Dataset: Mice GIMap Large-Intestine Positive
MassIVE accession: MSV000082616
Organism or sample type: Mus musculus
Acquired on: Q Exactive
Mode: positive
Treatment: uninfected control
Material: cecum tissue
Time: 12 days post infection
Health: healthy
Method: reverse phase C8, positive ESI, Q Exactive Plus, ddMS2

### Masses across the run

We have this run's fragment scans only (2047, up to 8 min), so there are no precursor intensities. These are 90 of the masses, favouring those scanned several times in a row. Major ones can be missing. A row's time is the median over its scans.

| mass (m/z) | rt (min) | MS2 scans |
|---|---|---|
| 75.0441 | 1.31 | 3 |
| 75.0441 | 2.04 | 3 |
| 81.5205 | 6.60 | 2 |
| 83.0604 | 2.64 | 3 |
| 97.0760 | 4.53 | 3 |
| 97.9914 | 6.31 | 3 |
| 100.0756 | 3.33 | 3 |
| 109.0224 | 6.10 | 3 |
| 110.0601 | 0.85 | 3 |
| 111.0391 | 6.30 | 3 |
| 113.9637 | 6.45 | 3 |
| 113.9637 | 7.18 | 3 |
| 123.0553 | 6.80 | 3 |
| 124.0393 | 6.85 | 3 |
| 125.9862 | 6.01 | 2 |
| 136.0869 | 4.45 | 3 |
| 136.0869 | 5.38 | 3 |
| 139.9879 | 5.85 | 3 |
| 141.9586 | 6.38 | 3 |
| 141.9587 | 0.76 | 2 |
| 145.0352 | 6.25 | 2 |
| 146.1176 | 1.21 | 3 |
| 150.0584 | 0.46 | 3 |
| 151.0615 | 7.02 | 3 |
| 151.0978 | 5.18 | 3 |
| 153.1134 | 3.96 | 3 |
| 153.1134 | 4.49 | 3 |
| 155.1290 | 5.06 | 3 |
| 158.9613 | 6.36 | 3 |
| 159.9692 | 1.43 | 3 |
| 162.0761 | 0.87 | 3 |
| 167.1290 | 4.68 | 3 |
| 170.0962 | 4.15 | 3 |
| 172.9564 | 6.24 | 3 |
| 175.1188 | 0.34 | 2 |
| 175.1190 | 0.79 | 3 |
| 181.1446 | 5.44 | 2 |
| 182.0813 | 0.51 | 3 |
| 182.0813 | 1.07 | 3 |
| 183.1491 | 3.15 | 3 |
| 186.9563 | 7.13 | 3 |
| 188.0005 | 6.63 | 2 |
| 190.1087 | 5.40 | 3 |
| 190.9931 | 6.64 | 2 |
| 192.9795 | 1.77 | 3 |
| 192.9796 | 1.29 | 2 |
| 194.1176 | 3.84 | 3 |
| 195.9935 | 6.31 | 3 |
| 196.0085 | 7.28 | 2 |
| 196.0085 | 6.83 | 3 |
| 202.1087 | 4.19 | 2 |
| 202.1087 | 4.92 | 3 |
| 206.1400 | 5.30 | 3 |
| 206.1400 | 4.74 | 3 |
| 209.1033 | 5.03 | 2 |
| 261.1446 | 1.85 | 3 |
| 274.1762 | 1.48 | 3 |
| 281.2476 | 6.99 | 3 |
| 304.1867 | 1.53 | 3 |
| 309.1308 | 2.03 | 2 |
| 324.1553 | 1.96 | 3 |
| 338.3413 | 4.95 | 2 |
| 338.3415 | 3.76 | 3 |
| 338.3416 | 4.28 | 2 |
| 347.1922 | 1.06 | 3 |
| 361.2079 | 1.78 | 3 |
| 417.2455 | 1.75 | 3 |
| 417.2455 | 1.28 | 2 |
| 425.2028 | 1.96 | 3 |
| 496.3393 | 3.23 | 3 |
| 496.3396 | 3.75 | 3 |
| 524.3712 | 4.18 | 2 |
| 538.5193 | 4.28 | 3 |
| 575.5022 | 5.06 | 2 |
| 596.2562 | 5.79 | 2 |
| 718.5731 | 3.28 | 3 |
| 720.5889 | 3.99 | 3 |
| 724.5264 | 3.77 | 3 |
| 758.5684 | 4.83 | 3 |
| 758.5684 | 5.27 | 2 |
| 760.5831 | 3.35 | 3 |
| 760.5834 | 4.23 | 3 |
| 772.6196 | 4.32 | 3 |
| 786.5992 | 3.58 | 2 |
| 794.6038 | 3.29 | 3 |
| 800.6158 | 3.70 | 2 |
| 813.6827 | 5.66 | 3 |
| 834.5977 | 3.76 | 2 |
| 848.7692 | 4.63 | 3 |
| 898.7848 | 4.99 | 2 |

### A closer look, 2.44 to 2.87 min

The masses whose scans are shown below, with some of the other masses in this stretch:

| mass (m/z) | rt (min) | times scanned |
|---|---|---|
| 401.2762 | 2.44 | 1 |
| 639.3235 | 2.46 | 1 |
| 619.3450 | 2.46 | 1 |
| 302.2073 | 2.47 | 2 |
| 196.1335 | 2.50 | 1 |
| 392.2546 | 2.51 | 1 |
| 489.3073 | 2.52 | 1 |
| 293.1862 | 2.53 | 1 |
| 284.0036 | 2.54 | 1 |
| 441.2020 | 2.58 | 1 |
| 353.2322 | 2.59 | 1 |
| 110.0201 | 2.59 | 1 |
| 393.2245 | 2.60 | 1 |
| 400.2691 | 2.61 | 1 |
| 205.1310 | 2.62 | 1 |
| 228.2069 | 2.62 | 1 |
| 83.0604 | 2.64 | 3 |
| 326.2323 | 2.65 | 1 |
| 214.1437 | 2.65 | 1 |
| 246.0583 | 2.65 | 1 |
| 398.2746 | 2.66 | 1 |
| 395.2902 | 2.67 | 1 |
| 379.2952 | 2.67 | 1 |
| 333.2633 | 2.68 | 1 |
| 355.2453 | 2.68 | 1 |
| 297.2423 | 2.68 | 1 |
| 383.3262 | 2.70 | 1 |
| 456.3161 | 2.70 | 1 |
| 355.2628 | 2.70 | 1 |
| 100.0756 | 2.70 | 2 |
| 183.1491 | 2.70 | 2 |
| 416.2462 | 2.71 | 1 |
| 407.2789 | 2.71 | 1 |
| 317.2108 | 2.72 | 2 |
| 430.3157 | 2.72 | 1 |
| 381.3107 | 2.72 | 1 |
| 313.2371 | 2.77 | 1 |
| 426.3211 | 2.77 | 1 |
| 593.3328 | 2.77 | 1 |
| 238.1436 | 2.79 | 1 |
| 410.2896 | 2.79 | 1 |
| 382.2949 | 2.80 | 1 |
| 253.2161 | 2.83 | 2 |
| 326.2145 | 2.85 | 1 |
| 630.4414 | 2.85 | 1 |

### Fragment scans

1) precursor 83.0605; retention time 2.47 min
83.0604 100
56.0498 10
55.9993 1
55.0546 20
Best ion formula, uncertain: C4H7N2+.

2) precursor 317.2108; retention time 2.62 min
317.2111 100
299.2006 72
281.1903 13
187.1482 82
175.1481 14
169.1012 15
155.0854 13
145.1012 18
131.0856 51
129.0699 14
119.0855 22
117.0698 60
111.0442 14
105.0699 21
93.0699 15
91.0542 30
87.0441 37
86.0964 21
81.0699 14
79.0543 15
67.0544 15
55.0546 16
The ion is best explained as C20H29O3+.
Fragment ions:
55.0546 C4H7+
67.0544 C5H7+
79.0543 C6H7+
81.0699 C6H9+
87.0441 C4H7O2+
91.0542 C7H7+
93.0699 C7H9+
105.0699 C8H9+
111.0442 C6H7O2+
117.0698 C9H9+
119.0855 C9H11+
129.0699 C10H9+
131.0856 C10H11+
145.1012 C11H13+
155.0854 C12H11+
169.1012 C13H13+
175.1481 C13H19+
187.1482 C14H19+
281.1903 C20H25O+
299.2006 C20H27O2+
317.2111 precursor

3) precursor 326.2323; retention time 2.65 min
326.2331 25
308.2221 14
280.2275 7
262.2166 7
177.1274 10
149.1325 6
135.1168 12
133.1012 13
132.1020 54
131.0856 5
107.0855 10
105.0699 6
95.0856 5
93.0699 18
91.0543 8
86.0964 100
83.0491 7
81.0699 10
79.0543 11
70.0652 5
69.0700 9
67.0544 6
Level 3: related to the [M+H]+ ion of JA-L-Ile, CCC=CCC1C(=O)CCC1CC(=O)NC(C(=O)O)C(C)CC, with +H2 (+2.0157 Da). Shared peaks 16, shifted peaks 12. So [M+H]+ of C18H31NO4. The scaffold is a hypothesis.
Fragment ions:
67.0544 C5H7+
69.0700 C5H9+
79.0543 C6H7+
81.0699 C6H9+
83.0491 C5H7O+
86.0964 C5H12N+
91.0543 C7H7+
93.0699 C7H9+
95.0856 C7H11+
105.0699 C8H9+
107.0855 C8H11+
131.0856 C10H11+
132.1020 C6H14NO2+
133.1012 C10H13+
135.1168 C10H15+
149.1325 C11H17+
177.1274 C12H17O+
262.2166 C17H28NO+
280.2275 C17H30NO2+
308.2221 C18H30NO3+
326.2331 precursor

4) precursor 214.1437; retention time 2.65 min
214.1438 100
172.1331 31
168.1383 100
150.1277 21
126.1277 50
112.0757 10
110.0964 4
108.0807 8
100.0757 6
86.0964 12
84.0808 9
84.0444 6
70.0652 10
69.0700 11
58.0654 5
Ion C11H20NO3+, likely [M+H]+ of C11H19NO3; structure open. Class: Carboxylic acids and derivatives.
Fragment ions:
58.0654 C3H8N+
69.0700 C5H9+
70.0652 C4H8N+
84.0444 C4H6NO+
84.0808 C5H10N+
86.0964 C5H12N+
100.0757 C5H10NO+
108.0807 C7H10N+
110.0964 C7H12N+
112.0757 C6H10NO+
126.1277 C8H16N+
150.1277 C10H16N+
168.1383 C10H18NO+
172.1331 C9H18NO2+
214.1438 precursor
Possible structures for C11H19NO3 [M+H]+ (probability):
4-methyl-2-[[(Z)-4-oxopent-2-en-2-yl]amino]pentanoic acid, CC(=O)C=C(C)NC(CC(C)C)C(=O)O 30%
CCC(C)C(NC(C)=CC(C)=O)C(=O)O (in silico) 3%
something else 67%

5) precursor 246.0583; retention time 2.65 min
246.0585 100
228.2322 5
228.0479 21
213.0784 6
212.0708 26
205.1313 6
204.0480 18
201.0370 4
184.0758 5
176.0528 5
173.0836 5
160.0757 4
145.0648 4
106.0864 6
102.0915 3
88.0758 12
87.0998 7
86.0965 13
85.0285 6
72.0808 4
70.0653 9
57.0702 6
Ion C13H12NO2S+, likely [M+H]+ of C13H11NO2S; structure open.
Fragment ions:
85.0285 C4H5O2+
145.0648 C10H9O+
160.0757 C10H10NO+
173.0836 C11H11NO+•
176.0528 C10H10NS+
184.0758 C12H10NO+
201.0370 C12H9OS+
204.0480 C11H10NOS+
212.0708 C13H10NO2+
213.0784 C13H11NO2+•
228.0479 C13H10NOS+
246.0585 precursor

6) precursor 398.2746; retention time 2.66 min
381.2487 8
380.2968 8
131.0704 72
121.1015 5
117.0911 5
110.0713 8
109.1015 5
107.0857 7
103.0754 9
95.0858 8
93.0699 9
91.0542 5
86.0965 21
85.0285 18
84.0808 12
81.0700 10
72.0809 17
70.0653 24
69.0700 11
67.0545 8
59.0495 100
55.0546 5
Composition C18H40NO8+; not identified further.
Fragment ions:
55.0546 C4H7+
59.0495 C3H7O+
67.0545 C5H7+
69.0700 C5H9+
81.0700 C6H9+
85.0285 C4H5O2+
91.0542 C7H7+
93.0699 C7H9+
95.0858 C7H11+
103.0754 C5H11O2+
107.0857 C8H11+
109.1015 C8H13+
117.0911 C6H13O2+
121.1015 C9H13+
131.0704 C6H11O3+
381.2487 C18H37O8+

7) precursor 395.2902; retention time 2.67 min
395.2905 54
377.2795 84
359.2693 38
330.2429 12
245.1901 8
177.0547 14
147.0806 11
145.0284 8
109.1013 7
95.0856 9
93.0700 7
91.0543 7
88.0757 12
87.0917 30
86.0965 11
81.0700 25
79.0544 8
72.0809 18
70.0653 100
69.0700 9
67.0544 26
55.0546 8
Composition C22H39N2O4+; not identified further.
Fragment ions:
55.0546 C4H7+
67.0544 C5H7+
69.0700 C5H9+
70.0653 C4H8N+
72.0809 C4H10N+
79.0544 C6H7+
81.0700 C6H9+
86.0965 C5H12N+
87.0917 C4H11N2+
88.0757 C4H10NO+
91.0543 C7H7+
93.0700 C7H9+
95.0856 C7H11+
109.1013 C8H13+
145.0284 C9H5O2+
147.0806 C10H11O+
177.0547 C10H9O3+
245.1901 C17H25O+
330.2429 C21H32NO2+
359.2693 C22H35N2O2+
377.2795 C22H37N2O3+
395.2905 precursor

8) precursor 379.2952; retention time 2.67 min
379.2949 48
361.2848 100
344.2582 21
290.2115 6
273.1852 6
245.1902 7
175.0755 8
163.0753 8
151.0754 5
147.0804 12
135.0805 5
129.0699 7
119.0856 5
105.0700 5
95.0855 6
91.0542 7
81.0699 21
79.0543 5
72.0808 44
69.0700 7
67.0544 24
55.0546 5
Ion C22H39N2O3+, likely [M+H]+ of C22H38N2O3; structure open.
Fragment ions:
55.0546 C4H7+
67.0544 C5H7+
69.0700 C5H9+
72.0808 C4H10N+
79.0543 C6H7+
81.0699 C6H9+
91.0542 C7H7+
95.0855 C7H11+
105.0700 C8H9+
119.0856 C9H11+
129.0699 C10H9+
135.0805 C9H11O+
147.0804 C10H11O+
151.0754 C9H11O2+
163.0753 C10H11O2+
175.0755 C11H11O2+
245.1902 C17H25O+
290.2115 C18H28NO2+
344.2582 C22H34NO2+
361.2848 C22H37N2O2+
379.2949 precursor

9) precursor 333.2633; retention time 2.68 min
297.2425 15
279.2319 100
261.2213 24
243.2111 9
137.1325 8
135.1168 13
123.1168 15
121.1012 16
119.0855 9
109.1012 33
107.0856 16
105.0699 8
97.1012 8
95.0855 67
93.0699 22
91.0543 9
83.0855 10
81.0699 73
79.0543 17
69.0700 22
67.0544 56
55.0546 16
Ion C18H37O5+, likely [M+H]+ of C18H36O5; structure open. Class: Fatty Acyls.
Fragment ions:
55.0546 C4H7+
67.0544 C5H7+
69.0700 C5H9+
79.0543 C6H7+
81.0699 C6H9+
83.0855 C6H11+
91.0543 C7H7+
93.0699 C7H9+
95.0855 C7H11+
97.1012 C7H13+
105.0699 C8H9+
107.0856 C8H11+
109.1012 C8H13+
119.0855 C9H11+
121.1012 C9H13+
123.1168 C9H15+
135.1168 C10H15+
137.1325 C10H17+
243.2111 C18H27+
261.2213 C18H29O+
279.2319 C18H31O2+
297.2425 C18H33O3+
Possible structures for C18H36O5 [M+H]+ (probability):
CCCCCC(O)C(O)CC(O)CCCCCCCCC(=O)O (in silico) 5%
9,10,13-trihydroxystearic acid, CCCCCC(O)CCC(O)C(O)CCCCCCCC(=O)O 4%
9,12,13-trihydroxyoctadecanoic acid, CCCCCC(O)C(O)CCC(O)CCCCCCCC(=O)O (in silico) 3%
something else 88%

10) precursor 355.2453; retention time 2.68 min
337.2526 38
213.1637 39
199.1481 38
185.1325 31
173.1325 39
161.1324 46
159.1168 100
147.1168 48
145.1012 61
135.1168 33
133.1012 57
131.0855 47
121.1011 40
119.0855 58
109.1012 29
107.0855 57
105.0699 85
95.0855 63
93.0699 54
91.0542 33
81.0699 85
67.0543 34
Appears at about the same time as scan 9, and the two masses fit one molecule, C18H36O5, as [M+H]+ there and [M+Na]+ here. From this scan alone: Small ions: 173.1325 C13H17+, 161.1324 C12H17+, 159.1168 C12H15+, 147.1168 C11H15+, 145.1012 C11H13+, 135.1168 C10H15+, 133.1012 C10H13+, 131.0855 C10H11+, 121.1011 C9H13+, 119.0855 C9H11+, 109.1012 C8H13+, 107.0855 C8H11+, 105.0699 C8H9+, 95.0855 C7H11+, 93.0699 C7H9+, 91.0542 C7H7+, 81.0699 C6H9+, 67.0543 C5H7+. Commonly read as 91.0542 (benzyl or tropylium), though other structures fit. Tentative formulas, best first: C24H35S+ 0.12.

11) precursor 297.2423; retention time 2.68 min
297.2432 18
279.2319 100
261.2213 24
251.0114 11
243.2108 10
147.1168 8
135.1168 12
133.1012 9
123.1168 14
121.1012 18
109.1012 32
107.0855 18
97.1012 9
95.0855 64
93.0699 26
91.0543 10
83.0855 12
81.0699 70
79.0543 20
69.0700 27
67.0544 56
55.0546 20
Elutes with scan 9, and together they fit one molecule, C18H36O5, as [M+H]+ there and [M+H-2H2O]+ here. So this ion is probably C18H33O3+.
Fragment ions:
55.0546 C4H7+
67.0544 C5H7+
69.0700 C5H9+
79.0543 C6H7+
81.0699 C6H9+
83.0855 C6H11+
91.0543 C7H7+
93.0699 C7H9+
95.0855 C7H11+
97.1012 C7H13+
107.0855 C8H11+
109.1012 C8H13+
121.1012 C9H13+
123.1168 C9H15+
133.1012 C10H13+
135.1168 C10H15+
147.1168 C11H15+
243.2108 C18H27+
261.2213 C18H29O+
279.2319 C18H31O2+
297.2432 precursor

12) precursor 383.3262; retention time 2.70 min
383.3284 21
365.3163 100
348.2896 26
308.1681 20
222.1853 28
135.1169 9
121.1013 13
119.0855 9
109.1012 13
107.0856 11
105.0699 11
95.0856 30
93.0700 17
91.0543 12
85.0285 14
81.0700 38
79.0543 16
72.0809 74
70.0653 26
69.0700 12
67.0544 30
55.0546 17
Ion C22H43N2O3+, likely [M+H]+ of C22H42N2O3; structure open.
Fragment ions:
55.0546 C4H7+
67.0544 C5H7+
69.0700 C5H9+
70.0653 C4H8N+
72.0809 C4H10N+
79.0543 C6H7+
81.0700 C6H9+
85.0285 C4H5O2+
91.0543 C7H7+
93.0700 C7H9+
95.0856 C7H11+
105.0699 C8H9+
107.0856 C8H11+
109.1012 C8H13+
119.0855 C9H11+
121.1013 C9H13+
135.1169 C10H15+
222.1853 C14H24NO+
348.2896 C22H38NO2+
365.3163 C22H41N2O2+
383.3284 precursor

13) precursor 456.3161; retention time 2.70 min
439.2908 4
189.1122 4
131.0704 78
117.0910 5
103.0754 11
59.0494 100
Ion C21H46NO9+, likely [M+NH4]+ of C21H42O9; structure open.
Fragment ions:
59.0494 C3H7O+
103.0754 C5H11O2+
117.0910 C6H13O2+
131.0704 C6H11O3+
189.1122 C9H17O4+
439.2908 C21H43O9+
Possible structures for C21H42O9 [M+NH4]+ (probability):
CC(O)COC(C)COC(C)COC(C)COC(C)COC(C)COC(C)C(=O)O (in silico) 15%
CC(O)COC(C)COC(C)COC(C)COC(C)COC(C)COCCC(=O)O 5%
something else 80%

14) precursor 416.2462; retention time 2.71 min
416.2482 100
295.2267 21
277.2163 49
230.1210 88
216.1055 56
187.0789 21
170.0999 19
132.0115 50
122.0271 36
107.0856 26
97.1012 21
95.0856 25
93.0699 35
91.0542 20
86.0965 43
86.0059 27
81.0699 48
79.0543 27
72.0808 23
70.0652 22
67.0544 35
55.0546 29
Ion C21H38NO5S+, likely [M+H]+ of C21H37NO5S; structure open. This scan alone may not settle the call.
Fragment ions:
55.0546 C4H7+
67.0544 C5H7+
70.0652 C4H8N+
72.0808 C4H10N+
79.0543 C6H7+
81.0699 C6H9+
86.0059 C3H4NS+
86.0965 C5H12N+
91.0542 C7H7+
93.0699 C7H9+
95.0856 C7H11+
97.1012 C7H13+
107.0856 C8H11+
122.0271 C3H8NO2S+
132.0115 C4H6NO2S+
170.0999 C9H16NS+
187.0789 C9H15O2S+
216.1055 C10H18NO2S+
230.1210 C11H20NO2S+
277.2163 C18H29O2+
295.2267 C18H31O3+
416.2482 precursor

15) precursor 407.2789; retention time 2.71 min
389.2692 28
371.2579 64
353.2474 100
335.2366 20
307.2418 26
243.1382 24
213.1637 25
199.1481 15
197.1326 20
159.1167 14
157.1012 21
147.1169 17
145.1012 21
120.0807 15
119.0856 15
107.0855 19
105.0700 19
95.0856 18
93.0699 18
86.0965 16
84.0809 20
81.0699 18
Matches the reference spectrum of 3-alpha-7-beta-12-keto. Formula C24H38O5, ion [M+H]+, structure C1CC2(C)C(CC1O)CC(O)C1C2CC(=O)C2(C)C(C(C)CCC(=O)O)CCC12.
Fragment ions:
81.0699 C6H9+
93.0699 C7H9+
95.0856 C7H11+
105.0700 C8H9+
107.0855 C8H11+
119.0856 C9H11+
145.1012 C11H13+
147.1169 C11H15+
157.1012 C12H13+
159.1167 C12H15+
197.1326 C15H17+
199.1481 C15H19+
213.1637 C16H21+
307.2418 C23H31+
335.2366 C24H31O+
353.2474 C24H33O2+
371.2579 C24H35O3+
389.2692 C24H37O4+

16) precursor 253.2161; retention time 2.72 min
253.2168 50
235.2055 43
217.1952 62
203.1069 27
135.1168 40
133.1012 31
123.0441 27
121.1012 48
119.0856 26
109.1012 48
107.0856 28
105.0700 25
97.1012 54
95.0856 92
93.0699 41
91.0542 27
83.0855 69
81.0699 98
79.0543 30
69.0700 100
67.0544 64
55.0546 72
Level 3: related to FA 18:2;O, with -C2H4O (-44.0262 Da). (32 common, 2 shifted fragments) Formula C16H28O2, [M+H]+. The formula is firmer than the structure.
Fragment ions:
55.0546 C4H7+
67.0544 C5H7+
69.0700 C5H9+
79.0543 C6H7+
81.0699 C6H9+
83.0855 C6H11+
91.0542 C7H7+
93.0699 C7H9+
95.0856 C7H11+
97.1012 C7H13+
105.0700 C8H9+
107.0856 C8H11+
109.1012 C8H13+
119.0856 C9H11+
121.1012 C9H13+
133.1012 C10H13+
135.1168 C10H15+
217.1952 C16H25+
235.2055 C16H27O+
253.2168 precursor

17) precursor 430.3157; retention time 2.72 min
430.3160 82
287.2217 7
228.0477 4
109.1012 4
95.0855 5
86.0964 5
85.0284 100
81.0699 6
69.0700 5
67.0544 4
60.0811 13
Fragments are those of a acylcarnitine. Mass fits CAR 16:1;O2, C23H43NO6, as [M+H]+. Only the carbons, unsaturation and extra oxygens of the chain are known.
Fragment ions:
60.0811 C3H10N+
67.0544 C5H7+
69.0700 C5H9+
81.0699 C6H9+
85.0284 C4H5O2+
86.0964 C5H12N+
95.0855 C7H11+
109.1012 C8H13+
287.2217 C16H31O4+
430.3160 precursor

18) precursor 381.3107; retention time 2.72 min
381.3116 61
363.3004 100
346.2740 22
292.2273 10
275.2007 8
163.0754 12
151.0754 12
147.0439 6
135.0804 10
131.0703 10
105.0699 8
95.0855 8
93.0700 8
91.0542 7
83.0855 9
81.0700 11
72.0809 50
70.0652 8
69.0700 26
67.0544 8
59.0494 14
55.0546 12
Best ion formula, uncertain: C22H41N2O3+.
Fragment ions:
55.0546 C4H7+
59.0494 C3H7O+
67.0544 C5H7+
69.0700 C5H9+
70.0652 C4H8N+
72.0809 C4H10N+
81.0700 C6H9+
83.0855 C6H11+
91.0542 C7H7+
93.0700 C7H9+
95.0855 C7H11+
105.0699 C8H9+
131.0703 C6H11O3+
135.0804 C9H11O+
147.0439 C9H7O2+
151.0754 C9H11O2+
163.0754 C10H11O2+
292.2273 C18H30NO2+
346.2740 C22H36NO2+
363.3004 C22H39N2O2+
381.3116 precursor

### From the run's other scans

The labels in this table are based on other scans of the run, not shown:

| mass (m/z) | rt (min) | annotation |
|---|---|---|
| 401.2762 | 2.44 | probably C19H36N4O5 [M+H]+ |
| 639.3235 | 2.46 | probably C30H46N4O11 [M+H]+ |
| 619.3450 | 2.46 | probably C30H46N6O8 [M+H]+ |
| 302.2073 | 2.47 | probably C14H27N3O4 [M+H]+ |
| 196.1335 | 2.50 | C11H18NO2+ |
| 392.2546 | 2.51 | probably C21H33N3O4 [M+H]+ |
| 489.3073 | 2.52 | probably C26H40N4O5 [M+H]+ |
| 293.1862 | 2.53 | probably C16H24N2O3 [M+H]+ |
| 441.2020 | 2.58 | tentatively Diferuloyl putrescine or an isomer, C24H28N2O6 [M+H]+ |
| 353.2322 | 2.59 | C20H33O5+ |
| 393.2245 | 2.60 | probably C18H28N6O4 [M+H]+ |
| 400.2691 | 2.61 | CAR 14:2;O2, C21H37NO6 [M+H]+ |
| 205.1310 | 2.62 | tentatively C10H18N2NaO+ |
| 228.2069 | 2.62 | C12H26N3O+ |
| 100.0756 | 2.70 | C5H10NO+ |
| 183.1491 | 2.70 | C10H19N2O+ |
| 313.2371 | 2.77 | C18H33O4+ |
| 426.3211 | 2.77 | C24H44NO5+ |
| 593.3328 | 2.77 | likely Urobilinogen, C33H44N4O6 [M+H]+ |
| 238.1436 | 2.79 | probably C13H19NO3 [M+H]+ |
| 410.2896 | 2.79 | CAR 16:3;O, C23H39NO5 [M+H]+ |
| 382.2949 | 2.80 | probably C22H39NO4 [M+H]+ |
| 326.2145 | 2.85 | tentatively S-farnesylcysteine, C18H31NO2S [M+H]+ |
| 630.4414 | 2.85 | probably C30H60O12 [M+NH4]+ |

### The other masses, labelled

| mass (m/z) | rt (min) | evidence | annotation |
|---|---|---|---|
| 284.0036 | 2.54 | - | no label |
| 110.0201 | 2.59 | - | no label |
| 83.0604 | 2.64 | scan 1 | tentatively C4H7N2+ |
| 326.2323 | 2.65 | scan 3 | probably C18H31NO4 [M+H]+ |
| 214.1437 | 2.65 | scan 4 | probably C11H19NO3 [M+H]+ |
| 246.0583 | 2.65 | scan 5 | probably C13H11NO2S [M+H]+ |
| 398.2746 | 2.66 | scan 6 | C18H40NO8+ |
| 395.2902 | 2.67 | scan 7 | C22H39N2O4+ |
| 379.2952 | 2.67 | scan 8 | probably C22H38N2O3 [M+H]+ |
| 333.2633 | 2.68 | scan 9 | probably C18H36O5 [M+H]+ |
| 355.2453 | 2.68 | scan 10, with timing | probably [M+Na]+ of the molecule that gives 333.2633 (C18H36O5) |
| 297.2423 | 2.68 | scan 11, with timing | probably [M+H-2H2O]+ of the molecule that gives 333.2633 (C18H36O5) |
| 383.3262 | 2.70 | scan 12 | probably C22H42N2O3 [M+H]+ |
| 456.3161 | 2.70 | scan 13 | probably C21H42O9 [M+NH4]+ |
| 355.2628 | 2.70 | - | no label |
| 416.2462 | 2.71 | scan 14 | probably C21H37NO5S [M+H]+ |
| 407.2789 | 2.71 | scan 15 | putatively 3-alpha-7-beta-12-keto, C24H38O5 [M+H]+ |
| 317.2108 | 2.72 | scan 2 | C20H29O3+ |
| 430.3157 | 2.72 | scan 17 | CAR 16:1;O2, C23H43NO6 [M+H]+ |
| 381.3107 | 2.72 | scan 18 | tentatively C22H41N2O3+ |
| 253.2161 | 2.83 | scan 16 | probably C16H28O2 [M+H]+ |

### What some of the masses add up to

- At 2.68 min, 3 masses probably come from one molecule, C18H36O5: 333.2633 [M+H]+, 355.2453 [M+Na]+ and 297.2423 [M+H-2H2O]+.